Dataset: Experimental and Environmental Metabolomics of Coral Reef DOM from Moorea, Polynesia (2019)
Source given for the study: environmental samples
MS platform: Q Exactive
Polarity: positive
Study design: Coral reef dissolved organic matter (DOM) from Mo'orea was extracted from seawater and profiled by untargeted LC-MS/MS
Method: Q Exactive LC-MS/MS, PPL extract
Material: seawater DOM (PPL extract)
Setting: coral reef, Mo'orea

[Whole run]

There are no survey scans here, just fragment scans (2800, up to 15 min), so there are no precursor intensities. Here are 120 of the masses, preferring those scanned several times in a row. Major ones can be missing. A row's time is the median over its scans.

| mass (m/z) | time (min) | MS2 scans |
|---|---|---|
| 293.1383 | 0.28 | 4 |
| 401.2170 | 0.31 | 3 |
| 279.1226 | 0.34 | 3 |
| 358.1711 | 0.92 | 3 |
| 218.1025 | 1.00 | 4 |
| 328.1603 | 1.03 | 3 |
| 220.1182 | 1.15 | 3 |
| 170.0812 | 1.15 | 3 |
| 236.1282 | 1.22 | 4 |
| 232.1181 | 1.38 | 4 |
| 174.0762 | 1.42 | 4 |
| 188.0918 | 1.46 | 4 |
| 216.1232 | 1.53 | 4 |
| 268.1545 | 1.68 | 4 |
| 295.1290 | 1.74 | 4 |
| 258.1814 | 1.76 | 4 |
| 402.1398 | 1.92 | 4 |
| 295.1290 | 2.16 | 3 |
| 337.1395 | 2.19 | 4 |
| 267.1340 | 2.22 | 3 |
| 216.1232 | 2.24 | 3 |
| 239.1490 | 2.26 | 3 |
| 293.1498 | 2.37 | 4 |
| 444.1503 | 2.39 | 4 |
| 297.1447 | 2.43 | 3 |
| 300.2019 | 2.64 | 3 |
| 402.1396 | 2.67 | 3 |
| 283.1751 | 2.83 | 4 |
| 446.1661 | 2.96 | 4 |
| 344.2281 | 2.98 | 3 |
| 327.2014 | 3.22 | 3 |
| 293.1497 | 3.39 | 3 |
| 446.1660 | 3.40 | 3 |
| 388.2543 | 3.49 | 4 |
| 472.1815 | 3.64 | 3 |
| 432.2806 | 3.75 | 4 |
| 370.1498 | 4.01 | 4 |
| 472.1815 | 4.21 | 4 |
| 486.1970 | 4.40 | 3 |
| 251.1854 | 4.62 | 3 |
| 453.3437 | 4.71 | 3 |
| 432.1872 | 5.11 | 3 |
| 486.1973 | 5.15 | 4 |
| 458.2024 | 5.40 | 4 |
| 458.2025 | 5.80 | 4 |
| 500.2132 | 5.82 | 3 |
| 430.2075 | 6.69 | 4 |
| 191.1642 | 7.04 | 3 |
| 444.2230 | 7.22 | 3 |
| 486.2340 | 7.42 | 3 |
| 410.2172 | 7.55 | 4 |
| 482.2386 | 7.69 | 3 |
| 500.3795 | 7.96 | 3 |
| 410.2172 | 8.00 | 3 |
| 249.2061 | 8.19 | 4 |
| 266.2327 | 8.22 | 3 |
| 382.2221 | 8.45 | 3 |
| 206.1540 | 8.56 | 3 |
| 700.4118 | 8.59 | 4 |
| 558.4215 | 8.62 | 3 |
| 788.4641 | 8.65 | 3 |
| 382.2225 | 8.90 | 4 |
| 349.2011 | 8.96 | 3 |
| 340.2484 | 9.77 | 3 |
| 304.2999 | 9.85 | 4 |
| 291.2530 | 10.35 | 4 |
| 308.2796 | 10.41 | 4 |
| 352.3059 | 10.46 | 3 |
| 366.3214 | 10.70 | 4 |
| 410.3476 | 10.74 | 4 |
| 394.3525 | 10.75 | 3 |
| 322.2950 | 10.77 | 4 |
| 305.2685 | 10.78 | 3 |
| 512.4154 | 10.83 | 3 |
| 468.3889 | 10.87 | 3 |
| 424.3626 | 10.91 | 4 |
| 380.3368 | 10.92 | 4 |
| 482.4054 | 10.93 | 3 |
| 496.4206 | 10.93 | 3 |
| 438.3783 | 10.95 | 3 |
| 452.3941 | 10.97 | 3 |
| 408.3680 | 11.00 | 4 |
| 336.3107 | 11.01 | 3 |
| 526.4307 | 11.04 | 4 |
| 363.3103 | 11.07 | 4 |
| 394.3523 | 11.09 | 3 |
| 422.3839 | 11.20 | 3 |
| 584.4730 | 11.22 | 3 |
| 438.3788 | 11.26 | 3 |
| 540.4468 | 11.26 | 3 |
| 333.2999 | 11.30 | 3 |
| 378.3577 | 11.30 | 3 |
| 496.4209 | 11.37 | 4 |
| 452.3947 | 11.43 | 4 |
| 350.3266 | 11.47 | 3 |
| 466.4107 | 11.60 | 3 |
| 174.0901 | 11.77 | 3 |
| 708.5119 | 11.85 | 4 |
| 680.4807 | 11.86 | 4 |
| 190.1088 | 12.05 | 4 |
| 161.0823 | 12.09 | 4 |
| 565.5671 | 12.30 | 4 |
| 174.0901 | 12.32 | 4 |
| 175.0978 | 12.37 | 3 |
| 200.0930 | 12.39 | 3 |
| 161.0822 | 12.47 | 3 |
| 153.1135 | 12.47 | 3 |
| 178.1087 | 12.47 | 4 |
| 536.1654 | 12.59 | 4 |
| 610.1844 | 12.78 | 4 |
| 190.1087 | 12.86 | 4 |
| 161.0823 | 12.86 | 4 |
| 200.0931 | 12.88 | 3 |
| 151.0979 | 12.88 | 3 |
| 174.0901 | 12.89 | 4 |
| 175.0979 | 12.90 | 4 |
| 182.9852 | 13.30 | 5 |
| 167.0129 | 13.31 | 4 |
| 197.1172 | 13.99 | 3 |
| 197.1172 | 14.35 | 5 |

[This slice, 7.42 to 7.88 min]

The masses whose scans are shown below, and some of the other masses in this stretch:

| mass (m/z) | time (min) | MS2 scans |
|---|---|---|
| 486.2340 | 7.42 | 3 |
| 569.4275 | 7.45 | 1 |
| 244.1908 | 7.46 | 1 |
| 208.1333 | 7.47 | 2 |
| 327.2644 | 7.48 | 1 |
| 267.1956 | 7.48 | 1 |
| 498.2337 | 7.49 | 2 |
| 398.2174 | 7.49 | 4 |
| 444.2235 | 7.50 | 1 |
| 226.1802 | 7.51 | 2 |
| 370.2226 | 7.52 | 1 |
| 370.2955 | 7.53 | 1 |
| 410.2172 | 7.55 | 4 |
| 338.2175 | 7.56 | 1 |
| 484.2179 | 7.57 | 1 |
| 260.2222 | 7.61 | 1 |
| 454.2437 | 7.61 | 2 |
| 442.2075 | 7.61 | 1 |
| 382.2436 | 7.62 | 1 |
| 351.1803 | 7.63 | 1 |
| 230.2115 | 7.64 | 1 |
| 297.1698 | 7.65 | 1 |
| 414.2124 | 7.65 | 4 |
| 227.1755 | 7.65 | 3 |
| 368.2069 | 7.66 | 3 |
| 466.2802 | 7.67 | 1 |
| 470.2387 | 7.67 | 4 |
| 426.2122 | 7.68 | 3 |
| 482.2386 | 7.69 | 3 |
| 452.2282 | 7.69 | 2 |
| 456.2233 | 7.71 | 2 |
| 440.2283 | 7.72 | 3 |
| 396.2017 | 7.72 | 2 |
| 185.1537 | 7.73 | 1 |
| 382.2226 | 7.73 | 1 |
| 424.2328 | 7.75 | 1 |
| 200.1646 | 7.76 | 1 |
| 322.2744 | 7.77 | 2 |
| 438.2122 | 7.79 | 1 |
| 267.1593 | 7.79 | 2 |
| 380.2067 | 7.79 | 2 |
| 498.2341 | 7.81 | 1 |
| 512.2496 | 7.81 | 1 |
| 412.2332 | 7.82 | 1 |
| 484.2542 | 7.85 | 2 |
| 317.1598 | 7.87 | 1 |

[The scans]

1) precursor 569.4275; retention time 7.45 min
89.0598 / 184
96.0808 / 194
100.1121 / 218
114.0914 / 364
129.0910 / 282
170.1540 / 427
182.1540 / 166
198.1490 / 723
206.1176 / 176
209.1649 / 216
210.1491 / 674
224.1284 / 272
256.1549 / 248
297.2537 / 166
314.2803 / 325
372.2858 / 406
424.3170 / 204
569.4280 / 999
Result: Likely formula C30H56N4O6 ([M+H]+, ion C30H57N4O6+). Class: Fatty Acyls.
Annotated peaks: 96.0808 C6H10N+ | 100.1121 C6H14N+ | 114.0914 C6H12NO+ | 129.0910 C7H13O2+ | 170.1540 C10H20NO+ | 182.1540 C11H20NO+ | 198.1490 C11H20NO2+ | 206.1176 C12H16NO2+ | 209.1649 C12H21N2O+ | 210.1491 C12H20NO2+ | 224.1284 C12H18NO3+ | 256.1549 C13H22NO4+ | 297.2537 C17H33N2O2+ | 314.2803 C17H36N3O2+ | 372.2858 C19H38N3O4+ | 424.3170 C23H42N3O4+ | 569.4280 C30H57N4O6+ (precursor)

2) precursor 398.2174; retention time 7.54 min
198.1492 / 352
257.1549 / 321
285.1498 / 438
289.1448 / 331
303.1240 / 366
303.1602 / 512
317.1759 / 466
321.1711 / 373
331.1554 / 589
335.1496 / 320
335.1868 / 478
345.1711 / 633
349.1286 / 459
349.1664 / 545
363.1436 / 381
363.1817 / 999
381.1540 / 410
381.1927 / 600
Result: Composition C20H32NO7+; not identified further.

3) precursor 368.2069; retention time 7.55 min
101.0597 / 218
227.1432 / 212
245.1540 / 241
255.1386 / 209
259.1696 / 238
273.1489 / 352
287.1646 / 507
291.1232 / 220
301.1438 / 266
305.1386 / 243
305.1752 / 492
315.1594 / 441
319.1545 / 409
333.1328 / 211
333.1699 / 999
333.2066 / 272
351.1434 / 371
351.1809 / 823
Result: Likely formula C19H26O6 ([M+NH4]+, ion C19H30NO6+).
Annotated peaks: 101.0597 C5H9O2+ | 227.1432 C16H19O+ | 245.1540 C16H21O2+ | 255.1386 C17H19O2+ | 259.1696 C17H23O2+ | 273.1489 C17H21O3+ | 287.1646 C18H23O3+ | 291.1232 C16H19O5+ | 301.1438 C18H21O4+ | 305.1386 C17H21O5+ | 305.1752 C18H25O4+ | 315.1594 C19H23O4+ | 319.1545 C18H23O5+ | 333.1699 C19H25O5+ | 351.1809 C19H27O6+

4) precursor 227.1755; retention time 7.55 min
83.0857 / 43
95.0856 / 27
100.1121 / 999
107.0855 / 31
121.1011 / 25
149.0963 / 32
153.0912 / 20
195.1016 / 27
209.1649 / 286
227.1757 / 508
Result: Composition C12H23N2O2+; not identified further.
Annotated peaks: 83.0857 C6H11+ | 100.1121 C6H14N+ | 209.1649 C12H21N2O+ | 227.1757 C12H23N2O2+ (precursor)

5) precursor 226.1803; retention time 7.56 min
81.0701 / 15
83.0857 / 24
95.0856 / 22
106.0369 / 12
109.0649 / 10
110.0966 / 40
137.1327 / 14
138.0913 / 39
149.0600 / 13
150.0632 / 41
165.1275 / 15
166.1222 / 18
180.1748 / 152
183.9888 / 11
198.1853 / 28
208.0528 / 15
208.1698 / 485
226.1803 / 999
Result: Likely formula C13H23NO2 ([M+H]+, ion C13H24NO2+).
Annotated peaks: 83.0857 C6H11+ | 95.0856 C7H11+ | 110.0966 C7H12N+ | 138.0913 C8H12NO+ | 180.1748 C12H22N+ | 198.1853 C12H24NO+ | 208.1698 C13H22NO+ | 226.1803 C13H24NO2+ (precursor)

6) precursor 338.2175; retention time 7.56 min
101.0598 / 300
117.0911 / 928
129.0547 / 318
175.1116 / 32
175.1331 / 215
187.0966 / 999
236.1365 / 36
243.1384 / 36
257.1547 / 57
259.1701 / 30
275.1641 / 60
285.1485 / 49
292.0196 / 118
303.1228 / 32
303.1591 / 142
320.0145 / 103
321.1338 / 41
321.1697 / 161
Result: Likely formula C15H28O7 ([M+NH4]+, ion C15H32NO7+).
Annotated peaks: 101.0598 C5H9O2+ | 117.0911 C6H13O2+ | 129.0547 C6H9O3+ | 175.1331 C9H19O3+

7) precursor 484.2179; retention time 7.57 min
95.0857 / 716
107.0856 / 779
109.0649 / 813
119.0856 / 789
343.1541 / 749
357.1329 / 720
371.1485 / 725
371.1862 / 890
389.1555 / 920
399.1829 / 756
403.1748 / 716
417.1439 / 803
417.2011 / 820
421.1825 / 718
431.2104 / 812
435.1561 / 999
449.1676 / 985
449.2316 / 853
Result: Composition C23H34NO10+; not identified further.
Annotated peaks: 95.0857 C7H11+ | 107.0856 C8H11+ | 109.0649 C7H9O+ | 119.0856 C9H11+ | 343.1541 C20H23O5+ | 357.1329 C20H21O6+ | 371.1485 C21H23O6+ | 371.1862 C22H27O5+ | 403.1748 C22H27O7+

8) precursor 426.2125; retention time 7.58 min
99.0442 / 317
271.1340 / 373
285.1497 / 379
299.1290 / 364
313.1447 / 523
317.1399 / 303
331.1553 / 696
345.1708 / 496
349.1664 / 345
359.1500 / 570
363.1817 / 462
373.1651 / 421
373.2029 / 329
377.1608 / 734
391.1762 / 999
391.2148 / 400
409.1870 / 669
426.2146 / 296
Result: Likely formula C21H28O8 ([M+NH4]+, ion C21H32NO8+).
Annotated peaks: 99.0442 C5H7O2+ | 285.1497 C18H21O3+ | 299.1290 C18H19O4+ | 345.1708 C20H25O5+ | 359.1500 C20H23O6+ | 373.1651 C21H25O6+ | 377.1608 C20H25O7+ | 391.1762 C21H27O7+ | 409.1870 C21H29O8+ | 426.2146 C21H32NO8+ (precursor)

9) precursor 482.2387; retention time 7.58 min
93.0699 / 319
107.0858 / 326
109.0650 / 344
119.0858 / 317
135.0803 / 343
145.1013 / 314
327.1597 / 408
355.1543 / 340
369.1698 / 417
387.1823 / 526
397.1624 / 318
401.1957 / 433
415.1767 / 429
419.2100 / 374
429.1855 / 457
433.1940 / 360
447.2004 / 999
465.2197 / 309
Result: Likely formula C24H32O9 ([M+NH4]+, ion C24H36NO9+).
Annotated peaks: 93.0699 C7H9+ | 107.0858 C8H11+ | 109.0650 C7H9O+ | 119.0858 C9H11+ | 135.0803 C9H11O+ | 145.1013 C11H13+ | 355.1543 C21H23O5+ | 369.1698 C22H25O5+ | 401.1957 C23H29O6+ | 415.1767 C23H27O7+ | 447.2004 C24H31O8+

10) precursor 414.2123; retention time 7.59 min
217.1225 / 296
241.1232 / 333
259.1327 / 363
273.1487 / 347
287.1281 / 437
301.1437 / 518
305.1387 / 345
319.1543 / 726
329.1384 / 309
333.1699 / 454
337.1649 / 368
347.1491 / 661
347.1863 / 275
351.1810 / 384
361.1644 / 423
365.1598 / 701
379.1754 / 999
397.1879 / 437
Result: Likely formula C20H28O8 ([M+NH4]+, ion C20H32NO8+).
Annotated peaks: 217.1225 C14H17O2+ | 273.1487 C17H21O3+ | 287.1281 C17H19O4+ | 301.1437 C18H21O4+ | 305.1387 C17H21O5+ | 319.1543 C18H23O5+ | 329.1384 C19H21O5+ | 333.1699 C19H25O5+ | 337.1649 C18H25O6+ | 347.1491 C19H23O6+ | 351.1810 C19H27O6+ | 361.1644 C20H25O6+ | 365.1598 C19H25O7+ | 379.1754 C20H27O7+

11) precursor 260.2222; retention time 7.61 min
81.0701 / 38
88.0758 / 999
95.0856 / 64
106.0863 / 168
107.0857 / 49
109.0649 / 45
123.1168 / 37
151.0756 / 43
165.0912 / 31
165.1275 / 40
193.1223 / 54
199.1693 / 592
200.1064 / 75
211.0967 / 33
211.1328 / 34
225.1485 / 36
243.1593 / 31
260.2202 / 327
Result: Likely formula C14H29NO3 ([M+H]+, ion C14H30NO3+). Class: Fatty Acyls.
Candidates for C14H29NO3 [M+H]+, with the chance of each: N,N-bis(2-hydroxyethyl)decanamide, CCCCCCCCCC(=O)N(CCO)CCO: 0.37 | 2-(2-hydroxyethylamino)ethyl decanoate, CCCCCCCCCC(=O)OCCNCCO: 0.08 | something else: 0.55
Annotated peaks: 88.0758 C4H10NO+ | 95.0856 C7H11+ | 106.0863 C4H12NO2+ | 107.0857 C8H11+ | 109.0649 C7H9O+ | 199.1693 C12H23O2+ | 260.2202 C14H30NO3+ (precursor)

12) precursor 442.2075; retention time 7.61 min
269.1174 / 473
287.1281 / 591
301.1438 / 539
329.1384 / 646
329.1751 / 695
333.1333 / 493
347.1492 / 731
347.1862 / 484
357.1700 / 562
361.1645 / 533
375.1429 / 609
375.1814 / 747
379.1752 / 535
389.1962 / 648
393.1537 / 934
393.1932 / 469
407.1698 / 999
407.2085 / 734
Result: Likely formula C21H28O9 ([M+NH4]+, ion C21H32NO9+). A better scan would help confirm this.
Annotated peaks: 301.1438 C18H21O4+ | 329.1384 C19H21O5+ | 329.1751 C20H25O4+ | 333.1333 C18H21O6+ | 347.1492 C19H23O6+ | 347.1862 C20H27O5+ | 361.1645 C20H25O6+ | 379.1752 C20H27O7+ | 393.1537 C20H25O8+ | 407.1698 C21H27O8+

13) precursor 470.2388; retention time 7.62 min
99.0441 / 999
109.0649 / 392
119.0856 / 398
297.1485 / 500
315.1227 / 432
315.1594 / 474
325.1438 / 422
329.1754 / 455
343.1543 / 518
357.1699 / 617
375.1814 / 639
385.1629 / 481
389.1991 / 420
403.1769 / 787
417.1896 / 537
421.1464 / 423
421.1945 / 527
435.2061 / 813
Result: Composition C23H36NO9+; not identified further.
Annotated peaks: 99.0441 C5H7O2+ | 109.0649 C7H9O+ | 119.0856 C9H11+ | 325.1438 C20H21O4+ | 329.1754 C20H25O4+ | 343.1543 C20H23O5+ | 357.1699 C21H25O5+ | 375.1814 C21H27O6+

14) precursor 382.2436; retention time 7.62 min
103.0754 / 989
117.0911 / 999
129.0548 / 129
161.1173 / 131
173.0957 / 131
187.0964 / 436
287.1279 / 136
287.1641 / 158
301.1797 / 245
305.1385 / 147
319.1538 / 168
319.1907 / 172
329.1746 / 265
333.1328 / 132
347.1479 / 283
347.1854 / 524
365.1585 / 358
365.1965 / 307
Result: Likely formula C17H32O8 ([M+NH4]+, ion C17H36NO8+). Much of the strong signal is not assigned to this ion.

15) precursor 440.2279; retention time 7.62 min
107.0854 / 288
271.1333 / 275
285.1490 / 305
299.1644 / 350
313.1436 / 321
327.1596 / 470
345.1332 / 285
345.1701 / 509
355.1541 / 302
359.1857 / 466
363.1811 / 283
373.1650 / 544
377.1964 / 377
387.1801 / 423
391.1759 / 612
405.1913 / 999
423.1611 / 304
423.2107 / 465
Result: Likely formula C22H30O8 ([M+NH4]+, ion C22H34NO8+).
Annotated peaks: 107.0854 C8H11+ | 299.1644 C19H23O3+ | 313.1436 C19H21O4+ | 327.1596 C20H23O4+ | 345.1332 C19H21O6+ | 345.1701 C20H25O5+ | 355.1541 C21H23O5+ | 359.1857 C21H27O5+ | 363.1811 C20H27O6+ | 373.1650 C21H25O6+ | 377.1964 C21H29O6+ | 387.1801 C22H27O6+ | 391.1759 C21H27O7+ | 405.1913 C22H29O7+

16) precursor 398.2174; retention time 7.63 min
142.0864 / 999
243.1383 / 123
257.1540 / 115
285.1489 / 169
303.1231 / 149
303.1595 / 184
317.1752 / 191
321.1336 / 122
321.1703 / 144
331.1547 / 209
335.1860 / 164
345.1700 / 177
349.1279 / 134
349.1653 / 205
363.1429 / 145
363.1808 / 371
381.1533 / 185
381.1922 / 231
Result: Composition C20H32NO7+; not identified further.
Annotated peaks: 257.1540 C17H21O2+ | 285.1489 C18H21O3+ | 303.1231 C17H19O5+ | 303.1595 C18H23O4+ | 317.1752 C19H25O4+ | 321.1336 C17H21O6+ | 321.1703 C18H25O5+ | 331.1547 C19H23O5+ | 335.1860 C19H27O5+ | 345.1700 C20H25O5+ | 349.1653 C19H25O6+ | 363.1808 C20H27O6+ | 381.1922 C20H29O7+

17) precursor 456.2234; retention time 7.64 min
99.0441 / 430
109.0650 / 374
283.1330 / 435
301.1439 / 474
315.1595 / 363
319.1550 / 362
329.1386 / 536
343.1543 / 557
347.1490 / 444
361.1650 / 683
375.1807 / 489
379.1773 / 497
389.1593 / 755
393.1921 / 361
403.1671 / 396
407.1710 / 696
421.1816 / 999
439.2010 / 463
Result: Composition C22H34NO9+; not identified further.
Annotated peaks: 99.0441 C5H7O2+ | 109.0650 C7H9O+ | 315.1595 C19H23O4+ | 319.1550 C18H23O5+ | 329.1386 C19H21O5+ | 343.1543 C20H23O5+ | 347.1490 C19H23O6+ | 361.1650 C20H25O6+ | 375.1807 C21H27O6+ | 389.1593 C21H25O7+ | 393.1921 C21H29O7+ | 407.1710 C21H27O8+

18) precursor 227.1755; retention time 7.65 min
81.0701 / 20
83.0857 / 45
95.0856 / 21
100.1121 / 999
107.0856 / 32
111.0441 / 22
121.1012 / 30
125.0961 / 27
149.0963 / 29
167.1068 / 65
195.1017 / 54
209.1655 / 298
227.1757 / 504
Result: Composition C12H23N2O2+; not identified further.
Annotated peaks: 83.0857 C6H11+ | 100.1121 C6H14N+ | 167.1068 C10H15O2+ | 209.1655 C12H21N2O+ | 227.1757 C12H23N2O2+ (precursor)

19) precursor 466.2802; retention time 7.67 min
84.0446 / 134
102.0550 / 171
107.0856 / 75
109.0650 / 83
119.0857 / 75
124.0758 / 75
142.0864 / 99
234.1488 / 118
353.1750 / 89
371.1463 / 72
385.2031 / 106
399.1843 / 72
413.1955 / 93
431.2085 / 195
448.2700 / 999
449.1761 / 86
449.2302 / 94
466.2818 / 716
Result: Likely formula C25H39NO7 ([M+H]+, ion C25H40NO7+).
Annotated peaks: 84.0446 C4H6NO+ | 102.0550 C4H8NO2+ | 107.0856 C8H11+ | 109.0650 C7H9O+ | 119.0857 C9H11+ | 124.0758 C7H10NO+ | 142.0864 C7H12NO2+ | 234.1488 C14H20NO2+ | 353.1750 C22H25O4+ | 448.2700 C25H38NO6+ | 466.2818 C25H40NO7+ (precursor)

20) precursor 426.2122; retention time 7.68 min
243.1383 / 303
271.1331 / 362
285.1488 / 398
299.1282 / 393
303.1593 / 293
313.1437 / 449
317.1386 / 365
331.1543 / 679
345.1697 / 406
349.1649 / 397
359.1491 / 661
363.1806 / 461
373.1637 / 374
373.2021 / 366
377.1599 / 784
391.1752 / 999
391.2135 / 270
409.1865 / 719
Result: Likely formula C21H28O8 ([M+NH4]+, ion C21H32NO8+).
Annotated peaks: 243.1383 C16H19O2+ | 285.1488 C18H21O3+ | 299.1282 C18H19O4+ | 303.1593 C18H23O4+ | 313.1437 C19H21O4+ | 317.1386 C18H21O5+ | 331.1543 C19H23O5+ | 345.1697 C20H25O5+ | 349.1649 C19H25O6+ | 359.1491 C20H23O6+ | 363.1806 C20H27O6+ | 377.1599 C20H25O7+ | 391.1752 C21H27O7+ | 409.1865 C21H29O8+

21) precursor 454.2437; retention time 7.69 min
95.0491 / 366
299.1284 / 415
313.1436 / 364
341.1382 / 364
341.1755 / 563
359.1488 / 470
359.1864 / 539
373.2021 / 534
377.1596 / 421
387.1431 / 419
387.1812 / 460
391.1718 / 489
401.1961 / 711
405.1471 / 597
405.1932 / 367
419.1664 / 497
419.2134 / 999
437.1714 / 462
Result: Likely formula C23H32O8 ([M+NH4]+, ion C23H36NO8+).
Annotated peaks: 95.0491 C6H7O+ | 341.1382 C20H21O5+ | 341.1755 C21H25O4+ | 359.1488 C20H23O6+ | 359.1864 C21H27O5+ | 373.2021 C22H29O5+ | 377.1596 C20H25O7+ | 387.1812 C22H27O6+ | 401.1961 C23H29O6+

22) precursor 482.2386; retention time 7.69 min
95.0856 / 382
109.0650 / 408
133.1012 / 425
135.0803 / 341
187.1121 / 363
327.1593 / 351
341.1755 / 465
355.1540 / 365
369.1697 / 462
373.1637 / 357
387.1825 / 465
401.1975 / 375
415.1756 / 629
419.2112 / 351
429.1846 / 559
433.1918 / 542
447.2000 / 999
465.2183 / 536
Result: Likely formula C24H32O9 ([M+NH4]+, ion C24H36NO9+).
Annotated peaks: 95.0856 C7H11+ | 109.0650 C7H9O+ | 133.1012 C10H13+ | 135.0803 C9H11O+ | 187.1121 C13H15O+ | 341.1755 C21H25O4+ | 355.1540 C21H23O5+ | 369.1697 C22H25O5+ | 415.1756 C23H27O7+

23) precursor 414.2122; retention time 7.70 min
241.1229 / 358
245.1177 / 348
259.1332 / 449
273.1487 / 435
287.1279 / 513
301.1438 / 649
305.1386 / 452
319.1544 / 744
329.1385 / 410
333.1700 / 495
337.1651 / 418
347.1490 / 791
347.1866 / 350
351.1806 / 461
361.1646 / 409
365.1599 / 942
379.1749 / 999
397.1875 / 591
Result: Likely formula C20H28O8 ([M+NH4]+, ion C20H32NO8+).
Annotated peaks: 273.1487 C17H21O3+ | 287.1279 C17H19O4+ | 301.1438 C18H21O4+ | 305.1386 C17H21O5+ | 319.1544 C18H23O5+ | 329.1385 C19H21O5+ | 333.1700 C19H25O5+ | 337.1651 C18H25O6+ | 347.1490 C19H23O6+ | 351.1806 C19H27O6+ | 361.1646 C20H25O6+ | 365.1599 C19H25O7+ | 379.1749 C20H27O7+

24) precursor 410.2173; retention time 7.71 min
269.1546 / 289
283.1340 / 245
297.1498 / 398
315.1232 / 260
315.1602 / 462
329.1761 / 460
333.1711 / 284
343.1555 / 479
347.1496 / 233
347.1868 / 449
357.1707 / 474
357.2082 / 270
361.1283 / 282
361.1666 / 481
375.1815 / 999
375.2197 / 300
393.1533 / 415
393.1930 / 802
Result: Likely formula C21H28O7 ([M+NH4]+, ion C21H32NO7+).
Annotated peaks: 269.1546 C18H21O2+ | 283.1340 C18H19O3+ | 315.1232 C18H19O5+ | 315.1602 C19H23O4+ | 347.1496 C19H23O6+ | 357.1707 C21H25O5+ | 375.1815 C21H27O6+

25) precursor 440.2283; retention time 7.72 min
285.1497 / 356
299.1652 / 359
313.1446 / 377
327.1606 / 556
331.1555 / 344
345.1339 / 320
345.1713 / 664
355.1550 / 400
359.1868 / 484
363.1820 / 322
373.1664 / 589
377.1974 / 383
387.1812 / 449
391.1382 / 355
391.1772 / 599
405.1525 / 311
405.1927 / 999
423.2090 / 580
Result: Likely formula C22H30O8 ([M+NH4]+, ion C22H34NO8+).

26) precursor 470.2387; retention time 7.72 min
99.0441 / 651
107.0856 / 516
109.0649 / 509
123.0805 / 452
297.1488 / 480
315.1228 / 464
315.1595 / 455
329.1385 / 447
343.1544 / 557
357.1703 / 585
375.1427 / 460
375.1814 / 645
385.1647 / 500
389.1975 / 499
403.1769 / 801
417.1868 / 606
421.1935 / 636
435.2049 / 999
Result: Composition C23H36NO9+; not identified further.
Annotated peaks: 99.0441 C5H7O2+ | 107.0856 C8H11+ | 109.0649 C7H9O+ | 123.0805 C8H11O+ | 343.1544 C20H23O5+ | 357.1703 C21H25O5+ | 375.1814 C21H27O6+ | 385.1647 C22H25O6+

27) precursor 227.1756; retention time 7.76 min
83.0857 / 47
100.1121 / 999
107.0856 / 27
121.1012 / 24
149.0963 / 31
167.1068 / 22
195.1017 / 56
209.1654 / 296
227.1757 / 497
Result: Composition C12H23N2O2+; not identified further.
Annotated peaks: 83.0857 C6H11+ | 100.1121 C6H14N+ | 209.1654 C12H21N2O+ | 227.1757 C12H23N2O2+ (precursor)

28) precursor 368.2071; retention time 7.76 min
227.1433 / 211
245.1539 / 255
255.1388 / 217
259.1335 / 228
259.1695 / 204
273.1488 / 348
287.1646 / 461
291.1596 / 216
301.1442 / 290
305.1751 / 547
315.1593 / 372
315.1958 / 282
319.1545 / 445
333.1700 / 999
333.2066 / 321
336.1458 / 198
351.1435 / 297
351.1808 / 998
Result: Likely formula C19H26O6 ([M+NH4]+, ion C19H30NO6+).
Annotated peaks: 227.1433 C16H19O+ | 245.1539 C16H21O2+ | 255.1388 C17H19O2+ | 259.1335 C16H19O3+ | 259.1695 C17H23O2+ | 273.1488 C17H21O3+ | 287.1646 C18H23O3+ | 291.1596 C17H23O4+ | 301.1442 C18H21O4+ | 305.1751 C18H25O4+ | 315.1593 C19H23O4+ | 319.1545 C18H23O5+ | 333.1700 C19H25O5+ | 351.1808 C19H27O6+

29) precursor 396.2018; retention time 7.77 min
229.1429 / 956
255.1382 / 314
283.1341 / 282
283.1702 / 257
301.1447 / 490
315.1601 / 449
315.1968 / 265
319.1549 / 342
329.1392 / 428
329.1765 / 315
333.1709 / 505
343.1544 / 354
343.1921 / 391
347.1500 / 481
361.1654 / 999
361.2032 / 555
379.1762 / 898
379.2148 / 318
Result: Likely formula C20H26O7 ([M+NH4]+, ion C20H30NO7+).
Annotated peaks: 229.1429 C12H21O4+ | 255.1382 C17H19O2+ | 283.1702 C19H23O2+ | 315.1601 C19H23O4+ | 319.1549 C18H23O5+ | 329.1392 C19H21O5+ | 343.1544 C20H23O5+ | 347.1500 C19H23O6+ | 361.1654 C20H25O6+ | 379.1762 C20H27O7+

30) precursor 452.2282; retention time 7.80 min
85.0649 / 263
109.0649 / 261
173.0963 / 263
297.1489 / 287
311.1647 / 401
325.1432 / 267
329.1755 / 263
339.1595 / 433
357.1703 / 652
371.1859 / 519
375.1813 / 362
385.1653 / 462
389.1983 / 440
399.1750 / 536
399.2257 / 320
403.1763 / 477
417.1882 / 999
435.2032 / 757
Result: Composition C23H34NO8+; not identified further.
Annotated peaks: 85.0649 C5H9O+ | 109.0649 C7H9O+ | 173.0963 C12H13O+ | 311.1647 C20H23O3+ | 325.1432 C20H21O4+ | 329.1755 C20H25O4+ | 339.1595 C21H23O4+ | 357.1703 C21H25O5+ | 371.1859 C22H27O5+ | 375.1813 C21H27O6+ | 385.1653 C22H25O6+ | 399.2257 C20H33NO7+• | 403.1763 C22H27O7+

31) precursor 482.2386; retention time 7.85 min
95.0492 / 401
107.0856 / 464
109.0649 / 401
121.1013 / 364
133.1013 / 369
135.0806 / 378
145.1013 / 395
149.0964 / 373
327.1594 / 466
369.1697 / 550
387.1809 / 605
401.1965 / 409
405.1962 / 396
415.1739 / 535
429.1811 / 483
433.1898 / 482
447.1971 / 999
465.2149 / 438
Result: Likely formula C24H32O9 ([M+NH4]+, ion C24H36NO9+).
Annotated peaks: 95.0492 C6H7O+ | 107.0856 C8H11+ | 109.0649 C7H9O+ | 121.1013 C9H13+ | 133.1013 C10H13+ | 135.0806 C9H11O+ | 145.1013 C11H13+ | 149.0964 C10H13O+ | 369.1697 C22H25O5+ | 387.1809 C22H27O6+ | 401.1965 C23H29O6+

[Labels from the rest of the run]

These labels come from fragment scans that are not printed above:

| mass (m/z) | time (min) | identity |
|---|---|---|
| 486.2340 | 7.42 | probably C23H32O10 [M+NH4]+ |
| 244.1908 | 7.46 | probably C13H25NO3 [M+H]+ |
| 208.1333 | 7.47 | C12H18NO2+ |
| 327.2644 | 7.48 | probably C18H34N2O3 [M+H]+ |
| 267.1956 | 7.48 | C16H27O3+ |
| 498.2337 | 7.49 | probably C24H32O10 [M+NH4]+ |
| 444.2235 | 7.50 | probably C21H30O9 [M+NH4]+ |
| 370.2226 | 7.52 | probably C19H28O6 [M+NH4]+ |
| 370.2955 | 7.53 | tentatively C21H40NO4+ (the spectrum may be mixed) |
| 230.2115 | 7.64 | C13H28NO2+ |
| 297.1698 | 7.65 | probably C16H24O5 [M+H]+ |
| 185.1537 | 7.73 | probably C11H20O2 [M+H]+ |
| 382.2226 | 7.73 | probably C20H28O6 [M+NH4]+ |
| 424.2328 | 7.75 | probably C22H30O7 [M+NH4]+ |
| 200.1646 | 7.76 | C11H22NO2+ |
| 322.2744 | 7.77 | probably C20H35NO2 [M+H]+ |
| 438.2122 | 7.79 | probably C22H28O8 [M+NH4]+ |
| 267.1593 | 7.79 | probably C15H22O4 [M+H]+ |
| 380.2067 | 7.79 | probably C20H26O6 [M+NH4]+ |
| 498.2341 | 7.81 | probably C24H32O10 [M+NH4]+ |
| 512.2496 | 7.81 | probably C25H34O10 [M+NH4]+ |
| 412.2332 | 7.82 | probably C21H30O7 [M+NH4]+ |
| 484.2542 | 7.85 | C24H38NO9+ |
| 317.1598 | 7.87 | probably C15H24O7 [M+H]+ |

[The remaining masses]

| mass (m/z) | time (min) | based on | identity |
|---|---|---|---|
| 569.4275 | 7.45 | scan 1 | probably C30H56N4O6 [M+H]+ |
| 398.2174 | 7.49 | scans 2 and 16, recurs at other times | probably C20H32NO7+ (perhaps background, or a peak's tail) |
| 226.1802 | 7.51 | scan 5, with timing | probably [M+H-H2O]+ of the molecule that gives 244.1908 (C13H25NO3) |
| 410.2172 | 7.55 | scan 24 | probably C21H28O7 [M+NH4]+ |
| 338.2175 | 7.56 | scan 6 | probably C15H28O7 [M+NH4]+ |
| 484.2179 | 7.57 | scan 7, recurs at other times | C23H34NO10+ (perhaps background, or a peak's tail) |
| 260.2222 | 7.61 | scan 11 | probably C14H29NO3 [M+H]+ |
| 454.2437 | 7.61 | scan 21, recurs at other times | probably C23H32O8 [M+NH4]+ (perhaps background, or a peak's tail) |
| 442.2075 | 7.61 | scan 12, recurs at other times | probably C21H28O9 [M+NH4]+ (perhaps background, or a peak's tail) |
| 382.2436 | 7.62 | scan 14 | probably C17H32O8 [M+NH4]+ (the spectrum may be mixed) |
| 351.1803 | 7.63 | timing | probably [M+H]+ of the molecule that gives 368.2069 (C19H26O6) |
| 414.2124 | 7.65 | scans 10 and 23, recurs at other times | probably C20H28O8 [M+NH4]+ (perhaps background, or a peak's tail) |
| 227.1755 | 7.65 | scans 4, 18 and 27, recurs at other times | C12H23N2O2+ (perhaps background, or a peak's tail) |
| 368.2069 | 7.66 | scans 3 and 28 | probably C19H26O6 [M+NH4]+ |
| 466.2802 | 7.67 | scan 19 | probably C25H39NO7 [M+H]+ |
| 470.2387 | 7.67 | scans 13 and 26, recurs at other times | C23H36NO9+ (perhaps background, or a peak's tail) |
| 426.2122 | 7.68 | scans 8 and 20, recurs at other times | probably C21H28O8 [M+NH4]+ (perhaps background, or a peak's tail) |
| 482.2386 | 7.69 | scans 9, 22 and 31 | probably C24H32O9 [M+NH4]+ |
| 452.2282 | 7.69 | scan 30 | C23H34NO8+ |
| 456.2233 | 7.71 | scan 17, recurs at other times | C22H34NO9+ (perhaps background, or a peak's tail) |
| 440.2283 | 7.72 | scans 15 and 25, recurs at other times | probably C22H30O8 [M+NH4]+ (perhaps background, or a peak's tail) |
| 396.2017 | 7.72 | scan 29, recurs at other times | probably C20H26O7 [M+NH4]+ (perhaps background, or a peak's tail) |

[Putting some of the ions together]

- At 7.46 min, 2 masses probably come from one molecule, C13H25NO3: 244.1908 [M+H]+ and 226.1802 [M+H-H2O]+.
- At 7.66 min, 2 masses probably come from one molecule, C19H26O6: 368.2069 [M+NH4]+ and 351.1803 [M+H]+.